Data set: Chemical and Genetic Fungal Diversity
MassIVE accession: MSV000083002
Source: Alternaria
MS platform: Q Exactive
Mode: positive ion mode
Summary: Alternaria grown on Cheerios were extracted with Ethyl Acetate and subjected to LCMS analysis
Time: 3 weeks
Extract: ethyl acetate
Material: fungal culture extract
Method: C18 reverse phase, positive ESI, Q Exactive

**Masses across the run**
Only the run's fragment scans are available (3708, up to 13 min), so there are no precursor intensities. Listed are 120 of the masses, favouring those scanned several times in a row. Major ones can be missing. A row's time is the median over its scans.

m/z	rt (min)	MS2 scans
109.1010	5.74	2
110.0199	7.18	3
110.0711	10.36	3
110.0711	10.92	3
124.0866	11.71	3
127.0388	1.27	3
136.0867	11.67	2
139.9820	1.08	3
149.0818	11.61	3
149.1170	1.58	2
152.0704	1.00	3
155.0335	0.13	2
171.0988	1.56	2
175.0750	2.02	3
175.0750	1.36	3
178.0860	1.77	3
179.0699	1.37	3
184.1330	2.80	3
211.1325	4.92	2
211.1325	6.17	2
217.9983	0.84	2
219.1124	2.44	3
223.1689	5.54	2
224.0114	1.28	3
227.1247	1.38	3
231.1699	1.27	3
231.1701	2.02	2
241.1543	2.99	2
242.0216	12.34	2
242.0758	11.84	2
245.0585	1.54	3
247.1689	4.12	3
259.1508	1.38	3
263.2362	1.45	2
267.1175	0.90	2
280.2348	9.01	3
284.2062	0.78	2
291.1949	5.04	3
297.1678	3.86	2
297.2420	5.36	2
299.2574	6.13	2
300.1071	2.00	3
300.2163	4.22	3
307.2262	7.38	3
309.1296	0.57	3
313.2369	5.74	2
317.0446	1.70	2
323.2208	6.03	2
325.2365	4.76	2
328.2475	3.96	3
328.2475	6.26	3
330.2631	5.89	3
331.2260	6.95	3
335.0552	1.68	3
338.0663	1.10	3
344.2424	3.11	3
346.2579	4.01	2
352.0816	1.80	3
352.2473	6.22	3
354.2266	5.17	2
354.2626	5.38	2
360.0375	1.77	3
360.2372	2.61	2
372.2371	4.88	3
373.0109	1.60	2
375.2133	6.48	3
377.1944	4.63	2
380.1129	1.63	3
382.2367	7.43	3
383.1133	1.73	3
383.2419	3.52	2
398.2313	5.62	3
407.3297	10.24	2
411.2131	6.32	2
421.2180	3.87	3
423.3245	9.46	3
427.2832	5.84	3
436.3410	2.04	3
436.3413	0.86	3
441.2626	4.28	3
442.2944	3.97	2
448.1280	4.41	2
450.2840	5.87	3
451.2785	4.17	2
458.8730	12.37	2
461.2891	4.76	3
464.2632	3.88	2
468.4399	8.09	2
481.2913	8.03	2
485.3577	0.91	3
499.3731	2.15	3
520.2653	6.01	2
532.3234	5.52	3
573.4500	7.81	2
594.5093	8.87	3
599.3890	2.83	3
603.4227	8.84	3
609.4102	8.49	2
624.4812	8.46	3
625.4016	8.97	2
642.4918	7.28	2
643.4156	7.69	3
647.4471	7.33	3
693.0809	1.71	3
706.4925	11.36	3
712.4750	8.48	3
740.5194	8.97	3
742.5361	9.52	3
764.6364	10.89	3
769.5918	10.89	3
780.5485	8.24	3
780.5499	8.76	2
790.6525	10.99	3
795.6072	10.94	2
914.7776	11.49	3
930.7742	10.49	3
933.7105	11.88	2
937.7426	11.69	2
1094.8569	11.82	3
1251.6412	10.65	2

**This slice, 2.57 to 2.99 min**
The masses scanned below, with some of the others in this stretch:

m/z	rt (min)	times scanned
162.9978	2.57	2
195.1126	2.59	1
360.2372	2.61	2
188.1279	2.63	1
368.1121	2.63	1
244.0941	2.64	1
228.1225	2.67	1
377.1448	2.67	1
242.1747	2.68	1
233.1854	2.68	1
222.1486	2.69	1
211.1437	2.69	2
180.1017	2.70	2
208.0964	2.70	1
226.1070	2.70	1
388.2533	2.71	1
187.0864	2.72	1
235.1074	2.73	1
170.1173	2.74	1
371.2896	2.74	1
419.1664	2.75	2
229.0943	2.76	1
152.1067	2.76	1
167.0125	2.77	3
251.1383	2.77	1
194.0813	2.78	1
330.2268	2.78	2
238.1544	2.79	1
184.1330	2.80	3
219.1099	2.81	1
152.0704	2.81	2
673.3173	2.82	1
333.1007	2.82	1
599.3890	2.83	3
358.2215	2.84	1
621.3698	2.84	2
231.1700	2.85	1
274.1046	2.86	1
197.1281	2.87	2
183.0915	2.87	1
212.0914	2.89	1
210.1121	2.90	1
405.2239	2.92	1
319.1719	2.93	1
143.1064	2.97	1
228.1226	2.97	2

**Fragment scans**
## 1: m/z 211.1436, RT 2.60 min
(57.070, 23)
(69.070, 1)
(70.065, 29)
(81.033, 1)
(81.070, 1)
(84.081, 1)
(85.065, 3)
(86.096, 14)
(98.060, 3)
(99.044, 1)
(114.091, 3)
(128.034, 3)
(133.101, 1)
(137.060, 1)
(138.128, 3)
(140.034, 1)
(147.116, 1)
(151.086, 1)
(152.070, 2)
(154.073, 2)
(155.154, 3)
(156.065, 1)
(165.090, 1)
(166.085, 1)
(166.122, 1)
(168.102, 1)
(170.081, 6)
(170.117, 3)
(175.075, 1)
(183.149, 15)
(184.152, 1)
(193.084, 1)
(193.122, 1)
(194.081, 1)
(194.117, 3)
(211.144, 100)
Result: Tentative: Cyclo(proline-leucine) (C11H18N2O2, [M+H]+), CC(C)CC1NC(=O)C2CCCN2C1=O, or a close isomer.

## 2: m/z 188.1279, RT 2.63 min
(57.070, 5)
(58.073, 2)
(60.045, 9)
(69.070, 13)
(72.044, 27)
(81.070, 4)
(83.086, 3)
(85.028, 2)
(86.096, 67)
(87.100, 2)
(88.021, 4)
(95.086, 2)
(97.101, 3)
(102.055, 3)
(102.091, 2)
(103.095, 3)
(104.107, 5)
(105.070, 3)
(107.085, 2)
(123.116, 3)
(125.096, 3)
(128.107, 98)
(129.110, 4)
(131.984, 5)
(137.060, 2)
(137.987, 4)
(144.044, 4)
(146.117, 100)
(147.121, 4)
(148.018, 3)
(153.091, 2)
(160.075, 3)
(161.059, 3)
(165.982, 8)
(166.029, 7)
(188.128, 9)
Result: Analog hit: N-(5-acetamidopentyl)acetamide | CC(=O)NCCCCCNC(C)=O | [M+H]+ | delta +0.9840 | +O -HN. Ion C9H18NO3+, neutral C9H17NO3. Most simply NH replaced by O (such as amide to acid), position undetermined. The formula is firmer than the structure.

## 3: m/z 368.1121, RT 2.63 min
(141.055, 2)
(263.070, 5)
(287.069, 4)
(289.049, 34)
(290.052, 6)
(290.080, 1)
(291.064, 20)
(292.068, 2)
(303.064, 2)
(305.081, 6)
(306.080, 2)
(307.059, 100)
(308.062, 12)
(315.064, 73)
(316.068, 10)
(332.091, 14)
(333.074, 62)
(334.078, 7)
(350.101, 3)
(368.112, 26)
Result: C20H18NO6+; most likely C20H17NO6 as [M+H]+. No structure assigned.
Possible structures for C20H17NO6 [M+H]+ (probability):
9% CC(O)C1(N)CC(=O)c2c(O)c3c(c(O)c2C1)C(=O)c1ccccc1C3=O (in silico)
5% CC(=O)C1Cc2c(O)c3c(c(O)c2C(N)(O)C1)C(=O)c1ccccc1C3=O
5% NCC(=O)C1Cc2c(O)c3c(c(O)c2C(O)C1)C(=O)c1ccccc1C3=O
81% something else

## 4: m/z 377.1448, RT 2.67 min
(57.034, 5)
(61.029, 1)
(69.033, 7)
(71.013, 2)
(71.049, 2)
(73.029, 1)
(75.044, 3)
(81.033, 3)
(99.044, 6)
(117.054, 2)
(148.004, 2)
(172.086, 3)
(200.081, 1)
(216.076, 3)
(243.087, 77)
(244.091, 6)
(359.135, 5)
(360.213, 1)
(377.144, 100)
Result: [M+H]+ of Riboflavin (C17H20N4O6); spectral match. Cc1cc2nc3c(O)nc(=O)nc-3n(CC(O)C(O)C(O)CO)c2cc1C

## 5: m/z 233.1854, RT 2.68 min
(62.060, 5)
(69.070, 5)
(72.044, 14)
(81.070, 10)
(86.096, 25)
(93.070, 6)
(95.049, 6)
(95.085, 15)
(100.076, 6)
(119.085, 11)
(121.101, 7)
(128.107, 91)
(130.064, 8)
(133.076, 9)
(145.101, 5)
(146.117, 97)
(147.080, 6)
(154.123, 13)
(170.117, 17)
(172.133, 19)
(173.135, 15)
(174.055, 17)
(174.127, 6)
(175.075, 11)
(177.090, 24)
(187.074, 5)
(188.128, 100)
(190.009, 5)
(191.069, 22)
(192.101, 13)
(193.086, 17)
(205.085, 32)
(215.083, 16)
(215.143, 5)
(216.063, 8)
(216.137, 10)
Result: Ion formula C11H25N2O3+; adduct and structure open.
Possible structures for C11H21NO3 [M+NH4]+ (probability):
18% 7-(butanoylamino)heptanoic acid, CCCC(=O)NCCCCCCC(=O)O
82% something else

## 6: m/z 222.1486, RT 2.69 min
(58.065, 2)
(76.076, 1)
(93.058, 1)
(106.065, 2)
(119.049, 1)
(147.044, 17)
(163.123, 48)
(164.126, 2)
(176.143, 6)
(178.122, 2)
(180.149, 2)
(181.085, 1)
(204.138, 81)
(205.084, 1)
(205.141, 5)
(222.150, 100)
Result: Ion formula C13H20NO2+; adduct and structure open.

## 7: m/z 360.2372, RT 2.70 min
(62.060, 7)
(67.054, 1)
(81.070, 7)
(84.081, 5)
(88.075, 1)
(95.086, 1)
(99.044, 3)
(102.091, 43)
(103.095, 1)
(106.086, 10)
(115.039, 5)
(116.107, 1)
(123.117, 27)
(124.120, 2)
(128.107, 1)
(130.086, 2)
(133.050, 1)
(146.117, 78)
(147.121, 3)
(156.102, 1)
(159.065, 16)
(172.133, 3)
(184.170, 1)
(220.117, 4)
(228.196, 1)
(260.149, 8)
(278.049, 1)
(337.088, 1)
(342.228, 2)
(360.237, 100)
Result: C18H34NO6+; most likely C18H33NO6 as [M+H]+. No structure assigned.
Possible structures for C18H33NO6 [M+H]+ (probability):
4% COC(=O)CCC(=O)OC1CC(C)(C)N(OCC(C)(C)O)C(C)(C)C1
3% CC(C)(O)CON1C(C)(C)CC(OC(=O)CCCC(=O)O)CC1(C)C
3% CC1(C)CC(O)CC(C)(C)N1CCOCCOC(=O)CCCC(=O)O (in silico)
90% something else

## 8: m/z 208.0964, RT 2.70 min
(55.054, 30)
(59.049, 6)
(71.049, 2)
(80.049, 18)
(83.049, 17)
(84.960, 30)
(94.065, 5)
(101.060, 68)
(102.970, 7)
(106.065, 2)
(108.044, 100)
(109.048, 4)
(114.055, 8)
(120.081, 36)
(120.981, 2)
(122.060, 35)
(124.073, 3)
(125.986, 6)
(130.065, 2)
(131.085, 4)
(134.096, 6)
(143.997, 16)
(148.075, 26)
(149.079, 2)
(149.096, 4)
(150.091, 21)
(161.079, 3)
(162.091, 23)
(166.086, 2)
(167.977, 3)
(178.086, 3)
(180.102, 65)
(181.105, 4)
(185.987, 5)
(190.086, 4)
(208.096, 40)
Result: Ion formula C11H14NO3+; adduct and structure open.

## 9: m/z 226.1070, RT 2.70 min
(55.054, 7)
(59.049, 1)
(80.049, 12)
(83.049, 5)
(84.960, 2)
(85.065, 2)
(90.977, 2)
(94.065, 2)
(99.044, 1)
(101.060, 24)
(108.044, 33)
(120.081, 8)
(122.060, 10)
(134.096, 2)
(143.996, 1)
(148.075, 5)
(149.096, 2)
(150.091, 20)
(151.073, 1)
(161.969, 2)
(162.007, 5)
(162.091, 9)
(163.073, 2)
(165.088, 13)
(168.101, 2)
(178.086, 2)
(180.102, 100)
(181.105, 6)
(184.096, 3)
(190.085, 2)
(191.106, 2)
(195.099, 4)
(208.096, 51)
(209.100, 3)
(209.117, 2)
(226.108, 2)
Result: C11H16NO4+; most likely C11H15NO4 as [M+H]+. No structure assigned.
Possible structures for C11H15NO4 [M+H]+ (probability):
11% 5-[2-formyl-5-(hydroxymethyl)pyrrol-1-yl]pentanoic acid, O=Cc1ccc(CO)n1CCCCC(=O)O (in silico)
89% something else

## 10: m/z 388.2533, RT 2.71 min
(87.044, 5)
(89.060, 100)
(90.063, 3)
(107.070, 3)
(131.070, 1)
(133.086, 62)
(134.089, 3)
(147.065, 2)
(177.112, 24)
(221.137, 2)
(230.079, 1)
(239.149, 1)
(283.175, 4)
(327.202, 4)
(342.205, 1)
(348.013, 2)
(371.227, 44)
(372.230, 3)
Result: Octaethylene glycol, OCCOCCOCCOCCOCCOCCOCCOCCO; C16H34O9, [M+NH4]+. No standard was run.
Possible structures for C16H34O9 [M+NH4]+ (probability):
91% Octaethylene glycol, OCCOCCOCCOCCOCCOCCOCCOCCO
9% something else

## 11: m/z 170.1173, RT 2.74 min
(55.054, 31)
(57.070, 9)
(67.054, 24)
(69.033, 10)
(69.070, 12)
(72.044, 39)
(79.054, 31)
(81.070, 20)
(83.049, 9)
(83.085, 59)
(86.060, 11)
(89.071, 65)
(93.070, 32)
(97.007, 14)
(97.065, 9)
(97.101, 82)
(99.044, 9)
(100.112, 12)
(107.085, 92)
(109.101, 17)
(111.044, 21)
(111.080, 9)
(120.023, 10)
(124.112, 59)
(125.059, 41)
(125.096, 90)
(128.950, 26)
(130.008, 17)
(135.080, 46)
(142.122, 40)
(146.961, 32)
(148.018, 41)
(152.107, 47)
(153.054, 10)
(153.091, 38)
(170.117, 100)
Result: Ion formula C9H16NO2+; adduct and structure open.

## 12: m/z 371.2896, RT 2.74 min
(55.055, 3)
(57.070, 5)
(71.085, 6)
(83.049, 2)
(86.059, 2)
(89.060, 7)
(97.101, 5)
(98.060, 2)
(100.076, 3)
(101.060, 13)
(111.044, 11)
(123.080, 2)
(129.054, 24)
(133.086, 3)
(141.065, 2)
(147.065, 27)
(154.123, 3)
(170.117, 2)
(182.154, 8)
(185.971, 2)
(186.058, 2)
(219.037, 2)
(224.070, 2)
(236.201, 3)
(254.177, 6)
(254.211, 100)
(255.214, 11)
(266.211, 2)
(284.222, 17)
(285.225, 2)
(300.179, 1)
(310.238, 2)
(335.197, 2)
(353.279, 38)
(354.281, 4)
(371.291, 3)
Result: C20H39N2O4+; most likely C20H38N2O4 as [M+H]+. No structure assigned.

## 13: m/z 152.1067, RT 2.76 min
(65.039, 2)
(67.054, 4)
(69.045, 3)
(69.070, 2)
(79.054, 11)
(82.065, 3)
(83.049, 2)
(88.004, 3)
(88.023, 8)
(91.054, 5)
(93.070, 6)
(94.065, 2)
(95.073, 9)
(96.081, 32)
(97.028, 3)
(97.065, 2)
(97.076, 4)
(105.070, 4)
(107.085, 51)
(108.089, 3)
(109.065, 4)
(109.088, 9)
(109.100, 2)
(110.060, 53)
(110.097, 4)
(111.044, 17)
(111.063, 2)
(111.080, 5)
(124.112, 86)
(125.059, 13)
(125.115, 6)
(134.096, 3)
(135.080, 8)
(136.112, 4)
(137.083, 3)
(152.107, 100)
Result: Ion formula C9H14NO+; adduct and structure open.

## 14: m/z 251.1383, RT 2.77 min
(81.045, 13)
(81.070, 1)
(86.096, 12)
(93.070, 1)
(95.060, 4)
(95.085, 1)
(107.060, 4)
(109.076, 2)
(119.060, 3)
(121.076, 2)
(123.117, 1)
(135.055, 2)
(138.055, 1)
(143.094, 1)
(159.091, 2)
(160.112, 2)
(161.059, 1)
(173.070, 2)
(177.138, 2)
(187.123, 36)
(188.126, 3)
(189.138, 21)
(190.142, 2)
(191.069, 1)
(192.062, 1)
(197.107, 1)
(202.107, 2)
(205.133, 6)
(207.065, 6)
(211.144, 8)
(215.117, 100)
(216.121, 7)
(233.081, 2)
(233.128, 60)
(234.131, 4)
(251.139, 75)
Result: C13H19N2O3+; most likely C13H18N2O3 as [M+H]+. No structure assigned.

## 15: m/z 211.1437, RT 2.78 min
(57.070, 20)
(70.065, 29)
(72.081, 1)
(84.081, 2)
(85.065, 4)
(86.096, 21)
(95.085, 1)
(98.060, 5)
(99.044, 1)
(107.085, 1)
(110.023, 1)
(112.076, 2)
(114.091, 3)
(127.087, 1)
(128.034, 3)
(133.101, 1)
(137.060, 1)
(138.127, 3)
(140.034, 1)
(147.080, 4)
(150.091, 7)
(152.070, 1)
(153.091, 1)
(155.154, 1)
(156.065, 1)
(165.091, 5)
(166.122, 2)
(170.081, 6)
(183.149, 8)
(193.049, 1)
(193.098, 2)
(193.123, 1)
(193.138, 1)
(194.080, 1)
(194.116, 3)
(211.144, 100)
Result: Ion formula C11H19N2O2+; adduct and structure open.

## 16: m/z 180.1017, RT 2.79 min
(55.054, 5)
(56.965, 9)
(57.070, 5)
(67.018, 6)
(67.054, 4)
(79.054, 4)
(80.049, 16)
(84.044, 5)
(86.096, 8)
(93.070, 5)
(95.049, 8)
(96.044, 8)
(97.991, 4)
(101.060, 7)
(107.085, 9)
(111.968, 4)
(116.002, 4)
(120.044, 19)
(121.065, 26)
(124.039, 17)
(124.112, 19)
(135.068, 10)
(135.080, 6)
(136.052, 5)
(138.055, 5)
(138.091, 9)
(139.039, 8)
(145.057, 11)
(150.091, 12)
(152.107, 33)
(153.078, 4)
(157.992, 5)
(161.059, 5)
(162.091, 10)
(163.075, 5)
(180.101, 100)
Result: Ion formula C10H14NO2+; adduct and structure open.

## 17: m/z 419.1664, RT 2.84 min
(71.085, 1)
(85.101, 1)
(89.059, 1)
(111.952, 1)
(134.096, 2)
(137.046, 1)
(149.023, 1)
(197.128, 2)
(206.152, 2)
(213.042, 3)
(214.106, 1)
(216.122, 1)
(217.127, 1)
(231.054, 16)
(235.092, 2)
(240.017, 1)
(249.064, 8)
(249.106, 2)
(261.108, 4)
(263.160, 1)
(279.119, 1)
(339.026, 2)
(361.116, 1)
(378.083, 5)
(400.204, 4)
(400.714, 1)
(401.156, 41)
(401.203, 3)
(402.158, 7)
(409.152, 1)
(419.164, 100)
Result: Losses from the precursor: H2O to 401.156. C20H28NaO8+; most likely C20H28O8 as [M+Na]+. No structure assigned.

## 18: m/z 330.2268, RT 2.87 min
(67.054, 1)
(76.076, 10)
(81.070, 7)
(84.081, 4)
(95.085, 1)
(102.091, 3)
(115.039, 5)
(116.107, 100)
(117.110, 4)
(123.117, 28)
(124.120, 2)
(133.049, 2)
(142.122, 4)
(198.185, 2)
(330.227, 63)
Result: C17H32NO5+; most likely C17H31NO5 as [M+H]+. No structure assigned.
Possible structures for C17H31NO5 [M+H]+ (probability):
9% COCCN1C(C)(C)CC(OC(=O)CCCC(=O)O)CC1(C)C (in silico)
6% COCCN1C(C)(C)CC(OC(=O)CCC(=O)OC)CC1(C)C (in silico)
85% something else

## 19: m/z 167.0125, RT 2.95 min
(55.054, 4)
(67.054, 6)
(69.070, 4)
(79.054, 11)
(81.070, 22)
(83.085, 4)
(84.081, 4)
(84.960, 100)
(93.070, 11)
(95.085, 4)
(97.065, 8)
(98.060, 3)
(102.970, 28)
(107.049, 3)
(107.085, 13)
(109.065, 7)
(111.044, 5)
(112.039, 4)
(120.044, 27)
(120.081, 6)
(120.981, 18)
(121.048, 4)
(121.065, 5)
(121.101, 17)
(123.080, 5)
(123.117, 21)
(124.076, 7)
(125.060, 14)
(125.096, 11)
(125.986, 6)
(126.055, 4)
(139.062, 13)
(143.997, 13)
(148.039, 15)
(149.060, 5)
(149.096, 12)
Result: Probably not a sample metabolite as such: calcium adduct ion, CaC5H7N2O2+. This scan alone may not settle the call.

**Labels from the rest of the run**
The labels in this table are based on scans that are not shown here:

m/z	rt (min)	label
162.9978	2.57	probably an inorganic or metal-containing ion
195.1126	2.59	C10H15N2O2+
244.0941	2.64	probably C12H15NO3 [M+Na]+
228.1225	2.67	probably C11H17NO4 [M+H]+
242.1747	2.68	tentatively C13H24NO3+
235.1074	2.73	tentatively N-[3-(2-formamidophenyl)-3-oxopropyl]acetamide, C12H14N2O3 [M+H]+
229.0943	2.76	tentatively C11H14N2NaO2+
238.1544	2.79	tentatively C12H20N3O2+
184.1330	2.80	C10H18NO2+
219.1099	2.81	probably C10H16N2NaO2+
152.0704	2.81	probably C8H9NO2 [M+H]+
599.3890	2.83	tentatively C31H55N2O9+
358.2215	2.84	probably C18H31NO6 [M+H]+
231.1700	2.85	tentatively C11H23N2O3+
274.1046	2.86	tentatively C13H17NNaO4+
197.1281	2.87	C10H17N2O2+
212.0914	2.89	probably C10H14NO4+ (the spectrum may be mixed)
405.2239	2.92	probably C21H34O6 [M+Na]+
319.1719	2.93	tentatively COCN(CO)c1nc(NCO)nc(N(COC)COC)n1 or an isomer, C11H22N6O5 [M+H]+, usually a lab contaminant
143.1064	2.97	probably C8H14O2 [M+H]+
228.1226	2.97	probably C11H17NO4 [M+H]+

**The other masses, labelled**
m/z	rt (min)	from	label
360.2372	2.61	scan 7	probably C18H33NO6 [M+H]+
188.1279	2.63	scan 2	probably C9H17NO3 [M+H]+
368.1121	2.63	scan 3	probably C20H17NO6 [M+H]+
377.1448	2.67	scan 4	putatively Riboflavin, C17H20N4O6 [M+H]+
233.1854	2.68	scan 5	C11H25N2O3+
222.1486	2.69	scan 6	C13H20NO2+
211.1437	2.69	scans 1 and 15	tentatively Cyclo(proline-leucine) or an isomer, C11H18N2O2 [M+H]+
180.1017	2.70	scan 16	C10H14NO2+
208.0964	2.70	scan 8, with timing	probably [M+H-H2O]+ of the molecule that gives 226.1070 (C11H15NO4)
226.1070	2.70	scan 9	probably C11H15NO4 [M+H]+
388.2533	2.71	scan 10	Octaethylene glycol, C16H34O9 [M+NH4]+, usually a lab contaminant
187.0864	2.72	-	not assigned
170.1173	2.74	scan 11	C9H16NO2+
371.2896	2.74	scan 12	probably C20H38N2O4 [M+H]+
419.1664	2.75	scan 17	probably C20H28O8 [M+Na]+
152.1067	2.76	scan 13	C9H14NO+
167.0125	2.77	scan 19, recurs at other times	probably a calcium adduct ion (perhaps background, or a peak's tail)
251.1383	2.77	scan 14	probably C13H18N2O3 [M+H]+
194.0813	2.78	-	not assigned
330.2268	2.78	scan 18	probably C17H31NO5 [M+H]+
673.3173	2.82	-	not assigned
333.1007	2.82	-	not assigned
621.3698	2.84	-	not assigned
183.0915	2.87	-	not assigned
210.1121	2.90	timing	probably [M+H-H2O]+ of the molecule that gives 228.1226 (C11H17NO4)

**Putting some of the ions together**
- At 2.70 min, 2 masses probably come from one molecule, C11H15NO4: 226.1070 [M+H]+ and 208.0964 [M+H-H2O]+.
- At 2.97 min, 2 masses probably come from one molecule, C11H17NO4: 228.1226 [M+H]+ and 210.1121 [M+H-H2O]+.